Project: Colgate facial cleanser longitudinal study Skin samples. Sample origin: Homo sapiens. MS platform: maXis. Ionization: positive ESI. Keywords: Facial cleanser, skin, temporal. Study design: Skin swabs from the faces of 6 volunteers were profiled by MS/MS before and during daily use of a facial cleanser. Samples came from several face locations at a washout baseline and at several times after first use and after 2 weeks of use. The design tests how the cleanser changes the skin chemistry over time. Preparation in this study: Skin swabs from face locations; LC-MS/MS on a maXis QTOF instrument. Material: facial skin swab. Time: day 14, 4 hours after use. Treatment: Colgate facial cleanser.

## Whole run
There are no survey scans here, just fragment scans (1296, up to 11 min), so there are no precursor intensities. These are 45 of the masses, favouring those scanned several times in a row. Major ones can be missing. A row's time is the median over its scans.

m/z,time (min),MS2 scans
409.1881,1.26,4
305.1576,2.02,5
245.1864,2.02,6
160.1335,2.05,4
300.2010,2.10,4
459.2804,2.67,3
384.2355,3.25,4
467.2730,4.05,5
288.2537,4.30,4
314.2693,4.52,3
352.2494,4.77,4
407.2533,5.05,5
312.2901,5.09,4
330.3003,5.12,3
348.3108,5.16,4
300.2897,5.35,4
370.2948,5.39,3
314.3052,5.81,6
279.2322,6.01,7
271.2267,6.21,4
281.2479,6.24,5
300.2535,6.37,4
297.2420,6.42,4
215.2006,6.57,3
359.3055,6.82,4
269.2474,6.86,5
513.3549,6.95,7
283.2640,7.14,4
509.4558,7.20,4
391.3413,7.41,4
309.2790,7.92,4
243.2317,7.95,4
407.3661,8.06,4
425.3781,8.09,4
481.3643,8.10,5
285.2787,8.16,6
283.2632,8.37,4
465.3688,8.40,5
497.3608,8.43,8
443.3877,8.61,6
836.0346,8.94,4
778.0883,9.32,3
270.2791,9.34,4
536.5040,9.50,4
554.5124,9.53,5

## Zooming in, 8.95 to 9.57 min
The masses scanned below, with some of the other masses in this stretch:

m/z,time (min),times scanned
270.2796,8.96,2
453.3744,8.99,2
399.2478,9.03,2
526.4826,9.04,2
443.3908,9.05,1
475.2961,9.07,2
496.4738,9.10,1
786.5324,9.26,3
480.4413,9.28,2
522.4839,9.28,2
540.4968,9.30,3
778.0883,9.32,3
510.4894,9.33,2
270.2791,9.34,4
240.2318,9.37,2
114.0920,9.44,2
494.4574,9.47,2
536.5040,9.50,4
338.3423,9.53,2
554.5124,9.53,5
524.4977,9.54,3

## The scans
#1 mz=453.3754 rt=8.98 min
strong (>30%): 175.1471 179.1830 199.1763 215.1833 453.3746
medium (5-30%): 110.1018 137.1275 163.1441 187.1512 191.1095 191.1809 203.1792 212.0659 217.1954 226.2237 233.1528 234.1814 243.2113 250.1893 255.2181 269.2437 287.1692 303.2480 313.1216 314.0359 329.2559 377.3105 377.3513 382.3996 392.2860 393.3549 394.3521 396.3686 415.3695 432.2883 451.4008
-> Best ion formula, uncertain: C31H49O2+. This scan alone may not settle the call. Some main peaks are unassigned, so the spectrum may be mixed.

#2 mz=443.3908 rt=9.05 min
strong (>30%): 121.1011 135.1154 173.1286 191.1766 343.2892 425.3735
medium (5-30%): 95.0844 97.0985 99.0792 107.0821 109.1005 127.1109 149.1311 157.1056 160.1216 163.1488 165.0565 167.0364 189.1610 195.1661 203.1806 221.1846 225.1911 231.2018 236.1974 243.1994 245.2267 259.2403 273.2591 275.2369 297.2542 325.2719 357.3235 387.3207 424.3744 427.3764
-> Best ion formula, uncertain: C30H51O2+. This scan alone may not settle the call. Some main peaks are unassigned, so the spectrum may be mixed.

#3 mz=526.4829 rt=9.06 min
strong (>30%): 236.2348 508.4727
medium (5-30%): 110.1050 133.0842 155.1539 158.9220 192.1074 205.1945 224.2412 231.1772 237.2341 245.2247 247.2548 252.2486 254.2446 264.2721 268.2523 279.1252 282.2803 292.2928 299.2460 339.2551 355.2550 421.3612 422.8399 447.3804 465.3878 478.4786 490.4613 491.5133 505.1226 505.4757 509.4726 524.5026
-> Ion formula C32H64NO4+; adduct and structure open. Some main peaks are unassigned, so the spectrum may be mixed.

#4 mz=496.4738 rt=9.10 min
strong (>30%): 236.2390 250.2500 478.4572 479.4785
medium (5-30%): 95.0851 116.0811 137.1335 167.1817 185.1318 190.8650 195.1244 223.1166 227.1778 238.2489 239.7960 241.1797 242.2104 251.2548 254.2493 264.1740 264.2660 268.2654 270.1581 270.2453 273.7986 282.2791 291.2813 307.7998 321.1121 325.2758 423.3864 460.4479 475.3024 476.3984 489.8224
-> Ion formula C31H62NO3+; adduct and structure open. This scan alone may not settle the call.

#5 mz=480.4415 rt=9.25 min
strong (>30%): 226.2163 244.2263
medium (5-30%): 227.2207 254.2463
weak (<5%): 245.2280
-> Ion formula C30H58NO3+; adduct and structure open. Confidence 0.98.
Assigned peaks:
226.2163 C14H28NO+
244.2263 C14H30NO2+
254.2463 C16H32NO+

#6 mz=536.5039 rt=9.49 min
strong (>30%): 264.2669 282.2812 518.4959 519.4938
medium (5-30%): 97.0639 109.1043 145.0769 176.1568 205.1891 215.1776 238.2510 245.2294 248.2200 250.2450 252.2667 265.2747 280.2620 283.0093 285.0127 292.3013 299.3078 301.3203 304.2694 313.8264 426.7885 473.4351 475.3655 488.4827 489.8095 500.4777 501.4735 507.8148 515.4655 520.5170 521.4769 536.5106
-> Lipid: Cer 18:1;O2/16:1 (C34H65NO3, [M+H]+).
Assigned peaks:
97.0639 C6H9O+
215.1776 C16H23+
238.2510 C16H32N+
248.2200 C13H30NO3+
252.2667 C17H34N+
264.2669 C18H34N+
280.2620 C18H34NO+
292.3013 C20H38N+
473.4351 C32H57O2+
488.4827 C33H62NO+ loss of CH4O2
500.4777 C34H62NO+ loss of 2 H2O
518.4959 C34H64NO2+ loss of H2O

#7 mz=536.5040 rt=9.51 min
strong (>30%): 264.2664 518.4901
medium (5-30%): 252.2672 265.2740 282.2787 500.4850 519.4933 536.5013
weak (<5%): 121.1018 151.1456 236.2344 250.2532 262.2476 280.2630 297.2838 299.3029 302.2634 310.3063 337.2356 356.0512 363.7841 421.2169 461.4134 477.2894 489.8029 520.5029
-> Lipid: Cer 18:1;O2/16:1 (C34H65NO3, [M+H]+). Double-bond positions are not determined.
Assigned peaks:
250.2532 C17H32N+
252.2672 C17H34N+
264.2664 C18H34N+
280.2630 C18H34NO+
282.2787 C18H36NO+
500.4850 C34H62NO+ loss of 2 H2O
518.4901 C34H64NO2+ loss of H2O
536.5013 C34H66NO3+ precursor

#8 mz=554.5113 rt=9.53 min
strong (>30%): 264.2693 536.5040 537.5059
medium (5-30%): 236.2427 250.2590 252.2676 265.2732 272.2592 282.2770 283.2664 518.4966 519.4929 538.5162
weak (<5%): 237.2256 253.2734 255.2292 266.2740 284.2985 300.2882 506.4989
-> Ion C34H68NO4+, likely [M+H]+ of C34H67NO4; structure open. Confidence 0.97. Likely class: Organooxygen compounds.
Assigned peaks:
252.2676 C17H34N+
264.2693 C18H34N+
272.2592 C16H34NO2+
282.2770 C18H36NO+
300.2882 C18H38NO2+
518.4966 C34H64NO2+ loss of 2 H2O
536.5040 C34H66NO3+ loss of H2O

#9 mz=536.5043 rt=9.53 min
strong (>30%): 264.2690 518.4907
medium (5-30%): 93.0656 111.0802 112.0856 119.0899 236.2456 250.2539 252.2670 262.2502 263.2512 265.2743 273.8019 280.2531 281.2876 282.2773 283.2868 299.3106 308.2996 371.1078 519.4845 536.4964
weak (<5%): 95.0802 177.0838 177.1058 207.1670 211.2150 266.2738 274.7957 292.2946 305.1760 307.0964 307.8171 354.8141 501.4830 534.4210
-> Comes out with scan 8, and together they fit one molecule, C34H67NO4, as [M+H]+ there and [M+H-H2O]+ here. Going by this scan only: Fragments are those of a ceramide. Mass fits Cer 18:1;O2/16:1, C34H65NO3, as [M+H]+.
Assigned peaks:
111.0802 C7H11O+
250.2539 C17H32N+
252.2670 C17H34N+
264.2690 C18H34N+
282.2773 C18H36NO+
518.4907 C34H64NO2+ loss of H2O

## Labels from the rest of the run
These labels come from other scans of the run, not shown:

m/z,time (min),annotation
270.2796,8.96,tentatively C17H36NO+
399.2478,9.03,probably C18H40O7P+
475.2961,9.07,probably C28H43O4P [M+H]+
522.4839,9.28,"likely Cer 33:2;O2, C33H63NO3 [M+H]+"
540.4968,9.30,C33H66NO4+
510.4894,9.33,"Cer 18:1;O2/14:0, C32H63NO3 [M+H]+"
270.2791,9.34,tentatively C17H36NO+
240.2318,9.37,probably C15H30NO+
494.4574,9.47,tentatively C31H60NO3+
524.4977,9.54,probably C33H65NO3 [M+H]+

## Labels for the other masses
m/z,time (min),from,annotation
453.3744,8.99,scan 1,tentatively C31H49O2+ (the spectrum may be mixed)
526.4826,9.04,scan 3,probably C32H64NO4+ (the spectrum may be mixed)
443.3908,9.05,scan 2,tentatively C30H51O2+ (the spectrum may be mixed)
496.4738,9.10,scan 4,probably C31H62NO3+
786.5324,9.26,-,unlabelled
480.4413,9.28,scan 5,C30H58NO3+
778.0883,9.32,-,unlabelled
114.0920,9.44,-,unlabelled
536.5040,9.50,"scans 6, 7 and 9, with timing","Cer 18:1;O2/16:1, C34H65NO3 [M+H]+, though it may just be [M+H-H2O]+ of the molecule that gives 554.5124 (C34H67NO4)"
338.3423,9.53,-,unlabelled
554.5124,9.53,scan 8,probably C34H67NO4 [M+H]+